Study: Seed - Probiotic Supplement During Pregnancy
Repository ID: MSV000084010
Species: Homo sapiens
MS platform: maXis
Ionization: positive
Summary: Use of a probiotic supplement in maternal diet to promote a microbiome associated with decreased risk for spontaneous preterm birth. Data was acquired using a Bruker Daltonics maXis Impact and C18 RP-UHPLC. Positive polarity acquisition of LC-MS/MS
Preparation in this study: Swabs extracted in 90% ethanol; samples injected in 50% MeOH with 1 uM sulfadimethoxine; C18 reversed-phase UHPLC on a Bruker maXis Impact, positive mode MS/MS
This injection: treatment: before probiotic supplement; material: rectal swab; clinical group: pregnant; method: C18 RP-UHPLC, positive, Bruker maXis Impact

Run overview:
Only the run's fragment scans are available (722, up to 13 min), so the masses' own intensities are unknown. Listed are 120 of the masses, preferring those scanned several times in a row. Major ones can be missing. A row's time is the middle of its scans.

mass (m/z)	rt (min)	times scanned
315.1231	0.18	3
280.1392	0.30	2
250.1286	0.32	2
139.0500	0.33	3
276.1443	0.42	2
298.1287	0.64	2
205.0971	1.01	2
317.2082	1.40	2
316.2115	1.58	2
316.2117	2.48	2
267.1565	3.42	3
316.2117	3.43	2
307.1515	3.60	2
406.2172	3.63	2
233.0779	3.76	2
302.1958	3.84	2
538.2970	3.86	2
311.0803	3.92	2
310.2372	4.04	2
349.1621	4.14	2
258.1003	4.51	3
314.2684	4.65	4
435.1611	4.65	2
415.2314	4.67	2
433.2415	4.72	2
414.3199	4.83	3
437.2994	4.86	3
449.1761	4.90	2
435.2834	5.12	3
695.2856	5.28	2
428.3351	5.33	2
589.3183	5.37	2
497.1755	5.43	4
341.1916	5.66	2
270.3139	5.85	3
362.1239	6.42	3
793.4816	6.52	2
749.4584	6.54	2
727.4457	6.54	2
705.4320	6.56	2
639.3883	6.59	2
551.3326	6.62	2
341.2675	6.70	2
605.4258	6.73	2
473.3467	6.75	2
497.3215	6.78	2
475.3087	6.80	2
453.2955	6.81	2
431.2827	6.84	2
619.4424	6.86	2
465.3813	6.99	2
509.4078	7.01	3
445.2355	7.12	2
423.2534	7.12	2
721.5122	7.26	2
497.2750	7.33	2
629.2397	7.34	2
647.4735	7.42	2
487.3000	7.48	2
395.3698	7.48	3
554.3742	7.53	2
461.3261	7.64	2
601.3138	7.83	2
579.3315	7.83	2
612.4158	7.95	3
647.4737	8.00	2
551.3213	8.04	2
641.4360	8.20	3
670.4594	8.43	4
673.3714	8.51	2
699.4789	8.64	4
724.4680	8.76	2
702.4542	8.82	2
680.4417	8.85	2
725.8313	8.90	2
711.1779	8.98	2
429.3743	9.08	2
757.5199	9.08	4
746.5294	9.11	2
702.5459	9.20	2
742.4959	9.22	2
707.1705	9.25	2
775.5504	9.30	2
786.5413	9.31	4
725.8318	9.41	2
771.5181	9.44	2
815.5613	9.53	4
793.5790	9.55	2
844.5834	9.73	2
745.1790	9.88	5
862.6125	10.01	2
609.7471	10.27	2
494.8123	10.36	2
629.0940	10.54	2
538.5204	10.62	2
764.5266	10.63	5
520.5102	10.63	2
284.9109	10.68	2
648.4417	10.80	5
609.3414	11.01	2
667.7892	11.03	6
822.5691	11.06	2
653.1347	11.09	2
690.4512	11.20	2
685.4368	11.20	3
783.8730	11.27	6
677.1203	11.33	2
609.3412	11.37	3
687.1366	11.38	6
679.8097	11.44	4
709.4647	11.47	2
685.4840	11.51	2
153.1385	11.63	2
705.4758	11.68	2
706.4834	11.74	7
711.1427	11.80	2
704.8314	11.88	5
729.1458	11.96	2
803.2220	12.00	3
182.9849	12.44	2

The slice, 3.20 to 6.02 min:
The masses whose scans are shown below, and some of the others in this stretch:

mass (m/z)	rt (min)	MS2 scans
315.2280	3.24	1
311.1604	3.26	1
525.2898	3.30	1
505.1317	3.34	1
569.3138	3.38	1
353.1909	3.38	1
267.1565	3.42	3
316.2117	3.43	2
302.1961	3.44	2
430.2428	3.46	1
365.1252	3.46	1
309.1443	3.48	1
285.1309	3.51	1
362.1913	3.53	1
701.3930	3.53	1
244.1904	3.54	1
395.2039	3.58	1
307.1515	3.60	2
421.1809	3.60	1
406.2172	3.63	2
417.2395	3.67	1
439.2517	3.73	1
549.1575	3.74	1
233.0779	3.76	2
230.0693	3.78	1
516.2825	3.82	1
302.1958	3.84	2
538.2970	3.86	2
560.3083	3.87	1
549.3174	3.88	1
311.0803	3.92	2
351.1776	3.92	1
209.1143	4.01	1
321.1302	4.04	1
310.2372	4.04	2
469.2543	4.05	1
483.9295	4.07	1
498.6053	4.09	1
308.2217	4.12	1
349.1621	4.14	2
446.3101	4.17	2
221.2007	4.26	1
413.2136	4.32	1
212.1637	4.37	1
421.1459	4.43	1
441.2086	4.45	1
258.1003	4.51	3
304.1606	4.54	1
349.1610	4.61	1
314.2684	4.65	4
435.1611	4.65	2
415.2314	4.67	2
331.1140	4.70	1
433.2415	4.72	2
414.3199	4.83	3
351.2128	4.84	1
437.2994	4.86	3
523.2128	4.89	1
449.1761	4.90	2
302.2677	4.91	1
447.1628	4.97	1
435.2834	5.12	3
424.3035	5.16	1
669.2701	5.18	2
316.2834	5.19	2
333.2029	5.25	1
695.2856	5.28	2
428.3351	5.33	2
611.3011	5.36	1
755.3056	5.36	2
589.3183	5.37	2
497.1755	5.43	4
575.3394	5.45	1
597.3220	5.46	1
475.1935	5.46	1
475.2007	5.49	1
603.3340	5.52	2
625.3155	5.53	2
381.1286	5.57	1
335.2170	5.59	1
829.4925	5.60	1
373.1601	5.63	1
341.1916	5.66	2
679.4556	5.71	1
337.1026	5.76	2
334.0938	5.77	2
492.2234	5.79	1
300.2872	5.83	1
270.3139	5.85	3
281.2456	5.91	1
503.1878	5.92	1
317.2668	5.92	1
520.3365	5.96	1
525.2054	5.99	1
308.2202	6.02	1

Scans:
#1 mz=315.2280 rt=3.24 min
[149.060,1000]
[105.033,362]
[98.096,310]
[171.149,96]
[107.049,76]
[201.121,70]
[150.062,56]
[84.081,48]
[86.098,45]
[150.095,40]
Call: Fragments with one fitting formula: 98.096 C6H12N+. Candidate ion formulas, none certain: C16H31N2O4+, score 0.42. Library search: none.

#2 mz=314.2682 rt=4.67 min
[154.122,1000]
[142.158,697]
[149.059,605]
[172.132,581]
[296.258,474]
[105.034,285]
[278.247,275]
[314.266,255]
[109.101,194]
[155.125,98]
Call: Composition C18H36NO3+; not identified further. Confidence 0.99.
Fragment ions: 105.034 C7H5O+; 109.101 C8H13+; 142.158 C9H20N+; 154.122 C9H16NO+; 172.132 C9H18NO2+; 278.247 C18H32NO+ (loss of 2 H2O); 296.258 C18H34NO2+ (loss of H2O); 314.266 precursor

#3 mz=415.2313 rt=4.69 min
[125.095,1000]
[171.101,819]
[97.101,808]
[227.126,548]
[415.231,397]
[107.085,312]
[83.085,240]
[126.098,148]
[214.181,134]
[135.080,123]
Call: Composition C21H35O8+; not identified further. Confidence 0.96.
Fragment ions: 83.085 C6H11+; 97.101 C7H13+; 107.085 C8H11+; 125.095 C8H13O+; 135.080 C9H11O+; 171.101 C9H15O3+; 227.126 C12H19O4+

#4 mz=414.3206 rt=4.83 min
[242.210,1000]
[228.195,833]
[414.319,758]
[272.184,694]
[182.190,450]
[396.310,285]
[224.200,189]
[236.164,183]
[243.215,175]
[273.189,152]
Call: Composition C23H44NO5+; not identified further. Confidence 0.95.
Fragment ions: 182.190 C12H24N+; 224.200 C14H26NO+; 228.195 C13H26NO2+; 242.210 C14H28NO2+; 272.184 C14H26NO4+; 396.310 C23H42NO4+ (loss of H2O); 414.319 precursor

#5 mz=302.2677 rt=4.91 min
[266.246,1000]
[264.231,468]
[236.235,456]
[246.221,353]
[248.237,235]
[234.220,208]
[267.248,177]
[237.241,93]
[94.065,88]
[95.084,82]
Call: Tentative composition C17H36NO3+. Confidence 0.51.
Fragment ions: 94.065 C6H8N+; 95.084 C7H11+; 234.220 C16H28N+; 236.235 C16H30N+; 248.237 C17H30N+ (loss of 3 H2O); 266.246 C17H32NO+ (loss of 2 H2O)

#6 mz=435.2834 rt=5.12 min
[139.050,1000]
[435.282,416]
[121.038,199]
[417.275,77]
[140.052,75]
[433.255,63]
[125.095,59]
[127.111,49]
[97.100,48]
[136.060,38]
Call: C24H39N2O5+; most likely C24H38N2O5 as [M+H]+. No structure assigned. Confidence 0.82.
Fragment ions: 97.100 C7H13+; 121.038 C6H5N2O+; 125.095 C8H13O+; 127.111 C8H15O+; 139.050 C6H7N2O2+; 417.275 C24H37N2O4+ (loss of H2O); 435.282 precursor
Possible structures for C24H38N2O5 [M+H]+ (probability): O=C(O)CCCCCCCCCCCCCCCCC(=O)Nc1ncccc1C(=O)O (in silico), p=11%; none of these, p=89%

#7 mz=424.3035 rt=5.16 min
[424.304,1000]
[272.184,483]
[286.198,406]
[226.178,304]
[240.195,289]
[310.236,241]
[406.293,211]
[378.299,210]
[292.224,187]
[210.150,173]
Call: Tentative composition C24H42NO5+. This scan alone may not settle the call. Confidence 0.81.
Fragment ions: 210.150 C12H20NO2+; 226.178 C13H24NO2+; 240.195 C14H26NO2+; 272.184 C14H26NO4+; 286.198 C15H28NO4+; 310.236 C18H32NO3+; 378.299 C23H40NO3+ (loss of CH2O2); 406.293 C24H40NO4+ (loss of H2O); 424.304 precursor

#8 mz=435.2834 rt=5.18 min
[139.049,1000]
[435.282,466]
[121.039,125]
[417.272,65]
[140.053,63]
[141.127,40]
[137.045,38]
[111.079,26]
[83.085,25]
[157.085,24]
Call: C24H39N2O5+; most likely C24H38N2O5 as [M+H]+. No structure assigned. This scan alone may not settle the call. Confidence 0.80.
Fragment ions: 121.039 C6H5N2O+; 139.049 C6H7N2O2+; 417.272 C24H37N2O4+ (loss of H2O); 435.282 precursor

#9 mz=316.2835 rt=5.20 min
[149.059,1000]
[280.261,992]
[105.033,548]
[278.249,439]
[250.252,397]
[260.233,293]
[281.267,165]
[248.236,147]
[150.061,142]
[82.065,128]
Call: C18H38NO3+; most likely C18H37NO3 as [M+H]+. No structure assigned.

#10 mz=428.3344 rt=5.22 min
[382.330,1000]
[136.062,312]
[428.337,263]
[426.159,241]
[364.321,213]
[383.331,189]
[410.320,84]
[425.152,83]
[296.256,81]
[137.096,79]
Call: Tentative composition C24H46NO5+. This scan alone may not settle the call. Confidence 0.58.
Fragment ions: 136.062 C4H10NO4+; 137.096 C9H13O+; 296.256 C18H34NO2+; 364.321 C23H42NO2+ (loss of CH2O2 + H2O); 382.330 C23H44NO3+ (loss of CH2O2); 428.337 precursor

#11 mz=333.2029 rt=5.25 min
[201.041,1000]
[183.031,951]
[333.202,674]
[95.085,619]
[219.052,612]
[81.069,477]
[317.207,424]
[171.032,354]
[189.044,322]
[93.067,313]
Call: Tentative composition C18H30NaO4+. Another ion of the same compound would help confirm this. Confidence 0.58.
Fragment ions: 81.069 C6H9+; 95.085 C7H11+; 333.202 precursor

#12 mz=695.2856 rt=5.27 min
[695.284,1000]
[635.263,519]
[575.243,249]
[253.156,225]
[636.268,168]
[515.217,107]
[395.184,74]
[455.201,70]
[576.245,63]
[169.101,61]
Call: Tentative composition C32H48NaO15+. Confidence 0.58.
Fragment ions: 169.101 C13H13+; 455.201 C24H32NaO7+; 515.217 C24H35O12+; 635.263 C30H44NaO13+ (loss of C2H4O2); 695.284 precursor

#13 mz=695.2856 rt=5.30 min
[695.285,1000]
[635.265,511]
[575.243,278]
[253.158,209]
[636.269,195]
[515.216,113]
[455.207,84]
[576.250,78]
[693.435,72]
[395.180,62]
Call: Tentative composition C32H48NaO15+. Confidence 0.58.
Fragment ions: 395.180 C22H28NaO5+; 515.216 C24H35O12+; 635.265 C30H44NaO13+ (loss of C2H4O2); 695.285 precursor

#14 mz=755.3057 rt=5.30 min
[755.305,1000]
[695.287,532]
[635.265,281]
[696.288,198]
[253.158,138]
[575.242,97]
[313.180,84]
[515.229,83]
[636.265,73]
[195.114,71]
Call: Tentative composition C34H52NaO17+. Confidence 0.67.
Fragment ions: 575.242 C28H40NaO11+; 695.287 C32H48NaO15+ (loss of C2H4O2); 755.305 precursor

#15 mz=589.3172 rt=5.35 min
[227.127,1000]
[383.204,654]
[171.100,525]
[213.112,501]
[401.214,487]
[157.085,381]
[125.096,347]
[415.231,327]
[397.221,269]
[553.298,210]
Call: Tentative composition C29H49O12+.
Fragment ions: 125.096 C8H13O+; 157.085 C8H13O3+; 171.100 C9H15O3+; 213.112 C11H17O4+; 227.127 C12H19O4+; 383.204 C20H31O7+; 397.221 C21H33O7+; 401.214 C20H33O8+; 415.231 C21H35O8+; 553.298 C29H45O10+ (loss of 2 H2O)

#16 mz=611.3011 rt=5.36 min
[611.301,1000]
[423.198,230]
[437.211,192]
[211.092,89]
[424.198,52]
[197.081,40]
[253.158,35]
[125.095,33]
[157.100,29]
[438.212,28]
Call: Tentative composition C29H48NaO12+.
Fragment ions: 157.100 C12H13+; 197.081 C10H13O4+; 211.092 C9H16NaO4+; 611.301 precursor

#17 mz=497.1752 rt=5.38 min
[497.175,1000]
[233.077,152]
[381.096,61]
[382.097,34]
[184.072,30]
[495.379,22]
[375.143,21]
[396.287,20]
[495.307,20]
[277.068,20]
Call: C25H30NaO9+; most likely C25H30O9 as [M+Na]+. No structure assigned. Confidence 0.85. Class: Benzene and substituted derivatives.
Fragment ions: 233.077 C11H14NaO4+; 381.096 C19H18NaO7+; 497.175 precursor

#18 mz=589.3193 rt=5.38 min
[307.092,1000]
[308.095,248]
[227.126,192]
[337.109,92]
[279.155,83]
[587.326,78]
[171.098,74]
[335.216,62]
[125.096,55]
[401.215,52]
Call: Composition C29H49O12+; not identified further. This scan alone may not settle the call. Much of the strong signal is not assigned to this ion.

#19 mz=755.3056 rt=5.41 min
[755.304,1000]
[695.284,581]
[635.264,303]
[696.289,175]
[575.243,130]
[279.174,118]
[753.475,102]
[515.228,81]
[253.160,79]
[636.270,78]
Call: Tentative composition C34H52NaO17+. Confidence 0.67.
Fragment ions: 253.160 C18H21O+; 575.243 C28H40NaO11+; 695.284 C32H48NaO15+ (loss of C2H4O2); 755.304 precursor

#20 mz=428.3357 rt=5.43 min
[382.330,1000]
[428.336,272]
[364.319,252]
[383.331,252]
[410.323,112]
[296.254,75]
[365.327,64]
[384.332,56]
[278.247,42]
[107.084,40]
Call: Tentative composition C24H46NO5+. Confidence 0.80.
Fragment ions: 278.247 C18H32NO+; 364.319 C23H42NO2+ (loss of CH2O2 + H2O); 382.330 C23H44NO3+ (loss of CH2O2); 410.323 C24H44NO4+ (loss of H2O); 428.336 precursor
Possible structures for C24H45NO5 [M+H]+ (probability): CCC(C)C(NC(=O)CCCCCCCCCCCCCCCCC(=O)O)C(=O)O (in silico), p=10%; CC(C)CC(NC(=O)CCCCCCCCCCCCCCCCC(=O)O)C(=O)O (in silico), p=4%; none of these, p=86%

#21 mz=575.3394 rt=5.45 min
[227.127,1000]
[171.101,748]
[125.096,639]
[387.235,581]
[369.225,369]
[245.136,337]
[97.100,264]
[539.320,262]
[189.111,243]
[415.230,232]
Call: Tentative composition C29H51O11+.
Fragment ions: 97.100 C7H13+; 125.096 C8H13O+; 171.101 C9H15O3+; 189.111 C9H17O4+; 227.127 C12H19O4+; 245.136 C12H21O5+; 369.225 C20H33O6+; 387.235 C20H35O7+; 415.230 C21H35O8+; 539.320 C29H47O9+ (loss of 2 H2O)

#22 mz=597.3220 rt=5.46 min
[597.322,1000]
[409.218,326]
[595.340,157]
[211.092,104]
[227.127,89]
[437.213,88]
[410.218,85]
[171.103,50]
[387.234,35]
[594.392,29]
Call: Tentative composition C29H50NaO11+.
Fragment ions: 171.103 C9H15O3+; 211.092 C9H16NaO4+; 437.213 C21H34NaO8+; 597.322 precursor

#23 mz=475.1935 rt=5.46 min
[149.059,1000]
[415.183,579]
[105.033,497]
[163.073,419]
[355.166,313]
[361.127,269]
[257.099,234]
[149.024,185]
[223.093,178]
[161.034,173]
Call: Comes out with scan 17, and the two masses fit one molecule, C25H30O9, as [M+Na]+ there and [M+H]+ here. The ion is then C25H31O9+.
Fragment ions: 105.033 C7H5O+; 149.024 C8H5O3+; 149.059 C9H9O2+; 163.073 C10H11O2+; 257.099 C12H17O6+; 361.127 C19H21O7+

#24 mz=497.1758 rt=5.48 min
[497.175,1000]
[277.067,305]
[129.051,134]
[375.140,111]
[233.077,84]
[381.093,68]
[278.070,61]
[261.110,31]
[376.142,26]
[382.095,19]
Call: C25H30NaO9+; most likely C25H30O9 as [M+Na]+. No structure assigned. Confidence 0.89. Class: Benzene and substituted derivatives.
Fragment ions: 129.051 C4H10NaO3+; 233.077 C11H14NaO4+; 381.093 C19H18NaO7+; 497.175 precursor

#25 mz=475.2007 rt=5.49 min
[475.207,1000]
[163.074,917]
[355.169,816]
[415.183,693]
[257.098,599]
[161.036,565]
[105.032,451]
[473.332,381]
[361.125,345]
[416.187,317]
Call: Losses from the precursor: C2H4O2 to 415.183. No formula scored well. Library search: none.

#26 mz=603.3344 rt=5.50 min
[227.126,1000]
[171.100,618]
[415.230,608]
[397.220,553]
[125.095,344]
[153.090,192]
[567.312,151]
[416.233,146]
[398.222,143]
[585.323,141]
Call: Tentative composition C30H51O12+.
Fragment ions: 125.095 C8H13O+; 153.090 C9H13O2+; 171.100 C9H15O3+; 227.126 C12H19O4+; 397.220 C21H33O7+; 415.230 C21H35O8+; 567.312 C30H47O10+ (loss of 2 H2O); 585.323 C30H49O11+ (loss of H2O)

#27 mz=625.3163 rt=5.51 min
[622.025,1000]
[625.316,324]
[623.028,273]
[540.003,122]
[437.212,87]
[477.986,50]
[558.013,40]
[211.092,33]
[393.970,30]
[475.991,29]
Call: Tentative composition C30H50NaO12+. Another ion of the same compound would help confirm this. Much of the strong signal is not assigned to this ion.

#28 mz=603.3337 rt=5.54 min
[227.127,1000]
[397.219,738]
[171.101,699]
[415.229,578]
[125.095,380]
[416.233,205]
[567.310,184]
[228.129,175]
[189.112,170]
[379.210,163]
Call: Tentative composition C30H51O12+.
Fragment ions: 125.095 C8H13O+; 171.101 C9H15O3+; 189.112 C9H17O4+; 227.127 C12H19O4+; 379.210 C21H31O6+; 397.219 C21H33O7+; 415.229 C21H35O8+; 567.310 C30H47O10+ (loss of 2 H2O)

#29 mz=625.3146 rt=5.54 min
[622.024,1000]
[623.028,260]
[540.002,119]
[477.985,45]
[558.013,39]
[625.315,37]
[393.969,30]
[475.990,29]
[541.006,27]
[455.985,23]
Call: Tentative composition C30H50NaO12+. Another ion of the same compound would help confirm this. Much of the strong signal is not assigned to this ion.

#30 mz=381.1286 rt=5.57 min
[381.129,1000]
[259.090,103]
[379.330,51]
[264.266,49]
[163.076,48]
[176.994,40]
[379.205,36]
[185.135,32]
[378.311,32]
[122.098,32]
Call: Tentative composition C20H22NaO6+. This scan alone may not settle the call.

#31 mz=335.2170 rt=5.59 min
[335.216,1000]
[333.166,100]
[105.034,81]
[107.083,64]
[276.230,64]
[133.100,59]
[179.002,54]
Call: Tentative composition C18H32NaO4+. This scan alone may not settle the call.

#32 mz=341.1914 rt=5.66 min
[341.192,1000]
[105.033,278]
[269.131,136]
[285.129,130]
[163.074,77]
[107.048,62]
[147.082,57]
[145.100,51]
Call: Losses from the precursor: C4H8 to 285.129. Candidate ion formulas, none certain: C17H29N2O3S+, score 0.11. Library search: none.

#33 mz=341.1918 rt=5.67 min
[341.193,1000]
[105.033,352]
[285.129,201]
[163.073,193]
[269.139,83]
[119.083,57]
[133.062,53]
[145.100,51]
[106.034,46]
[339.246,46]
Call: Losses from the precursor: C4H8 to 285.129. Candidate ion formulas, none certain: C16H30NaO6+, score 0.11; C13H29N2O8+, score 0.10. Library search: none.

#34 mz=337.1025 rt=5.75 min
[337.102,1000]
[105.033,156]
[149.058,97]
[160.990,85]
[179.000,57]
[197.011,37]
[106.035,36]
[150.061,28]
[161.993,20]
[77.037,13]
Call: [M+Na]+ of C18H18O5, probably Diethylene glycol dibenzoate, O=C(OCCOCCOC(=O)c1ccccc1)c1ccccc1.

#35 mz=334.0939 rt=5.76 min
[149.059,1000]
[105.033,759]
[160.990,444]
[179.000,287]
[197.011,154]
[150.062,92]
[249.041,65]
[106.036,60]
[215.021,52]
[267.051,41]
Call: Candidate ion formulas, none certain: C15H17N3O4P+, score 0.10. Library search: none.

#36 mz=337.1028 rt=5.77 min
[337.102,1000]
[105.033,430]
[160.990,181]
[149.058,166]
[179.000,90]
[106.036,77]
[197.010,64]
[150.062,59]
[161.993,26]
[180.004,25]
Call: [M+Na]+ of C18H18O5, probably Diethylene glycol dibenzoate, O=C(OCCOCCOC(=O)c1ccccc1)c1ccccc1. Confidence 0.85. Class: Benzene and substituted derivatives.
Fragment ions: 105.033 C7H5O+ benzoyl; 337.102 precursor
Possible structures for C18H18O5 [M+Na]+ (probability): Diethylene glycol dibenzoate, O=C(OCCOCCOC(=O)c1ccccc1)c1ccccc1, p=85%; none of these, p=15%

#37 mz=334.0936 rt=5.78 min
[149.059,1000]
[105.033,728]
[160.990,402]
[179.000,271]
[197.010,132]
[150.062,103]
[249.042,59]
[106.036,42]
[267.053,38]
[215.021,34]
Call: Candidate ion formulas, none certain: C15H17N3O4P+, score 0.08. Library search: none.

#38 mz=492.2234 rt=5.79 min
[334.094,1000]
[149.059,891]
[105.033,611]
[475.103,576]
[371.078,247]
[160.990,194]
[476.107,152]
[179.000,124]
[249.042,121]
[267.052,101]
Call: Tentative composition C25H34NO9+. Another ion of the same compound would help confirm this. Confidence 0.69.
Fragment ions: 105.033 C7H5O+; 149.059 C9H9O2+; 334.094 C16H16NO7+

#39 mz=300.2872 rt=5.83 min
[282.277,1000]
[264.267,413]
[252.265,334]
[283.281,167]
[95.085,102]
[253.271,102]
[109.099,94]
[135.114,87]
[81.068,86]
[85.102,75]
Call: [M+H]+ of SPB 18:1;O2, C18H37NO2; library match, given at the level the spectrum supports. The places of the oxygens and of any double bond are not determined. Belongs to sphingoid base.
Fragment ions: 81.068 C6H9+; 85.102 C6H13+; 95.085 C7H11+; 264.267 C18H34N+ (loss of 2 H2O); 282.277 C18H36NO+ (loss of H2O)

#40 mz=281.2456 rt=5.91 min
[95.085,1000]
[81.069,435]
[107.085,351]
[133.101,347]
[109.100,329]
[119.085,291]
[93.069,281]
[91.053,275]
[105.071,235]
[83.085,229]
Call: Tentative composition C18H33O2+. This scan alone may not settle the call. Confidence 0.77.
Fragment ions: 81.069 C6H9+; 83.085 C6H11+; 91.053 C7H7+; 93.069 C7H9+; 95.085 C7H11+; 105.071 C8H9+; 107.085 C8H11+; 109.100 C8H13+; 119.085 C9H11+; 133.101 C10H13+

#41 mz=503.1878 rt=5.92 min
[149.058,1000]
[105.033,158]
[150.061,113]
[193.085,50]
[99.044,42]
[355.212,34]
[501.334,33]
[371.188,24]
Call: C26H31O10+; most likely C26H30O10 as [M+H]+. No structure assigned. This scan alone may not settle the call. Confidence 0.75.
Fragment ions: 99.044 C5H7O2+; 105.033 C7H5O+; 149.058 C9H9O2+; 193.085 C11H13O3+
Possible structures for C26H30O10 [M+H]+ (probability): O=C(CCC(=O)OCCOCCOC(=O)c1ccccc1)OCCOCCOC(=O)c1ccccc1 (in silico), p=16%; none of these, p=84%

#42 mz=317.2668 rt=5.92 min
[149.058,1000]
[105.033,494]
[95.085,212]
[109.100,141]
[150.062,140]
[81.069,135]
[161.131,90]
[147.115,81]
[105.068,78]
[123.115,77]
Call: Tentative composition C18H37O4+. This scan alone may not settle the call.

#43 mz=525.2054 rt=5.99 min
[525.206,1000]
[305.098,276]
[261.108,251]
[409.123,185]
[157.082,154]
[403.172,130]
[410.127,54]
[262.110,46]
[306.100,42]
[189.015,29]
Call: C27H34NaO9+; most likely C27H34O9 as [M+Na]+. No structure assigned. Confidence 0.96. Class: Benzene and substituted derivatives.
Fragment ions: 157.082 C6H14NaO3+; 189.015 C8H6NaO4+; 261.108 C13H18NaO4+; 305.098 C14H18NaO6+; 409.123 C21H22NaO7+; 525.206 precursor

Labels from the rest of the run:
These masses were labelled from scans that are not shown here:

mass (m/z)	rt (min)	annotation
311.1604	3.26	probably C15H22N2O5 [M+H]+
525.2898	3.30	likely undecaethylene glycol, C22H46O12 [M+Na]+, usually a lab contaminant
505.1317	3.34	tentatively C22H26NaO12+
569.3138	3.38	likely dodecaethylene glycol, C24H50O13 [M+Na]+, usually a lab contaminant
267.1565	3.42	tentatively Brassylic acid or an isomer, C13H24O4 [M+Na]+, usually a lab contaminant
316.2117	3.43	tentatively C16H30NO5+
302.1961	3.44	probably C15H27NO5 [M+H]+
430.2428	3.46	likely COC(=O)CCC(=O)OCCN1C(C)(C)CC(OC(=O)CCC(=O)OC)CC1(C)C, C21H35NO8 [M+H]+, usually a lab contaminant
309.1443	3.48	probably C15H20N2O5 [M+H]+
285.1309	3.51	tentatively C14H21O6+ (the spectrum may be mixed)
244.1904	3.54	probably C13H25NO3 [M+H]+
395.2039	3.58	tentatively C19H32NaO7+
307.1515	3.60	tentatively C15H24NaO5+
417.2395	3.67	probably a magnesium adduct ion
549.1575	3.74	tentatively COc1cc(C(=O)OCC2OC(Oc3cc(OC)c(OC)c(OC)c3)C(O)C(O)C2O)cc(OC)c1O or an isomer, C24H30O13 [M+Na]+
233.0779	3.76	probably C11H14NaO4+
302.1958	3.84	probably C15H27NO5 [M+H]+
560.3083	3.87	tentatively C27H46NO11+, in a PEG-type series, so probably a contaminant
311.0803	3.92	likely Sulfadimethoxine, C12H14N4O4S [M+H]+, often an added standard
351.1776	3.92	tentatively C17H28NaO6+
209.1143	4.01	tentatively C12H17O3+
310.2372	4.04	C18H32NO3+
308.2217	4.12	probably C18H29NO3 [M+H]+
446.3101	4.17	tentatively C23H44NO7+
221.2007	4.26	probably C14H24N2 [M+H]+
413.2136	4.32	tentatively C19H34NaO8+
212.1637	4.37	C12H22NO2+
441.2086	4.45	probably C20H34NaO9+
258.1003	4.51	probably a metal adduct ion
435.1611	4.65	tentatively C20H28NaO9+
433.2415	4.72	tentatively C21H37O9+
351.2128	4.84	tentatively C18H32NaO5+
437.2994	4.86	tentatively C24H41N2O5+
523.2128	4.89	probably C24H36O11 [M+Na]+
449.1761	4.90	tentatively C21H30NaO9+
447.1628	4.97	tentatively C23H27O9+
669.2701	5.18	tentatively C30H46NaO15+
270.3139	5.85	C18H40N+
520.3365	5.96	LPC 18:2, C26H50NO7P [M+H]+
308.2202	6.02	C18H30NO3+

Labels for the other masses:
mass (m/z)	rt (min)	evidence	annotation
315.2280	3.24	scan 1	unlabelled
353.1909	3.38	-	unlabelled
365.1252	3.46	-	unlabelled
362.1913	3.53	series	probably a PEG-type polymer or detergent, in a series with steps of C2H4O
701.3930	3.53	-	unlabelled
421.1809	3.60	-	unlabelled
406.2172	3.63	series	probably a PEG-type polymer or detergent, in a series with steps of C2H4O
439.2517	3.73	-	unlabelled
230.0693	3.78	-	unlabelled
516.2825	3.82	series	probably a PEG-type polymer or detergent, in a series with steps of C2H4O
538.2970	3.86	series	probably a PEG-type polymer or detergent, in a series with steps of C2H4O
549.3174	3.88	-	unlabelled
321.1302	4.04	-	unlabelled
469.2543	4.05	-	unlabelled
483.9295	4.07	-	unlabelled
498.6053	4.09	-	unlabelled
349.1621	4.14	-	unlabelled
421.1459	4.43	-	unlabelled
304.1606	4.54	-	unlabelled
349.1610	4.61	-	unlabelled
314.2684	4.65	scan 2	C18H36NO3+
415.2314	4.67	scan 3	C21H35O8+
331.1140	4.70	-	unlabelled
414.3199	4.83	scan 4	C23H44NO5+
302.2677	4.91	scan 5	tentatively C17H36NO3+
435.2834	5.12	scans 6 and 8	probably C24H38N2O5 [M+H]+
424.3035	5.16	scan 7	tentatively C24H42NO5+
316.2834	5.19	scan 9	probably C18H37NO3 [M+H]+
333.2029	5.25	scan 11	tentatively C18H30NaO4+
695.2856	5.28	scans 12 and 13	tentatively C32H48NaO15+
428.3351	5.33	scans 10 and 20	tentatively C24H46NO5+
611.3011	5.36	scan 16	tentatively C29H48NaO12+
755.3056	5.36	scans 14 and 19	tentatively C34H52NaO17+
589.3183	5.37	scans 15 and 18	tentatively C29H49O12+
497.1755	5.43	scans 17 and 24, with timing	probably [M+Na]+ of the molecule that gives 475.1935 (C25H30O9)
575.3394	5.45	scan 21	tentatively C29H51O11+
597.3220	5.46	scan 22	tentatively C29H50NaO11+
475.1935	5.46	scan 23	probably C25H30O9 [M+H]+
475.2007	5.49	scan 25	unlabelled
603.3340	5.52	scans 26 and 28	tentatively C30H51O12+
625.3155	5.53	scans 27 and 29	tentatively C30H50NaO12+ (the spectrum may be mixed)
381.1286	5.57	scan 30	tentatively C20H22NaO6+
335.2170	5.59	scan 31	tentatively C18H32NaO4+
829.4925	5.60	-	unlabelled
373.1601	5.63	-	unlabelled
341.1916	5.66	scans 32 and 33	unlabelled
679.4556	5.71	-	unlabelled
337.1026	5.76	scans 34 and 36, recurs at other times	likely Diethylene glycol dibenzoate, C18H18O5 [M+Na]+, usually a lab contaminant (perhaps background, or a peak's tail)
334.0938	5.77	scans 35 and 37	unlabelled
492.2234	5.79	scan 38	tentatively C25H34NO9+
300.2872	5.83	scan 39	putatively SPB 18:1;O2, C18H37NO2 [M+H]+
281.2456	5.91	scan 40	tentatively C18H33O2+
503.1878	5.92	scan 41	probably C26H30O10 [M+H]+
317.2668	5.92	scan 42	tentatively C18H37O4+
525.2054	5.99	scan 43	probably C27H34O9 [M+Na]+

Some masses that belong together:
- At 5.46 min, 2 masses probably come from one molecule, C25H30O9: 475.1935 [M+H]+ and 497.1755 [M+Na]+.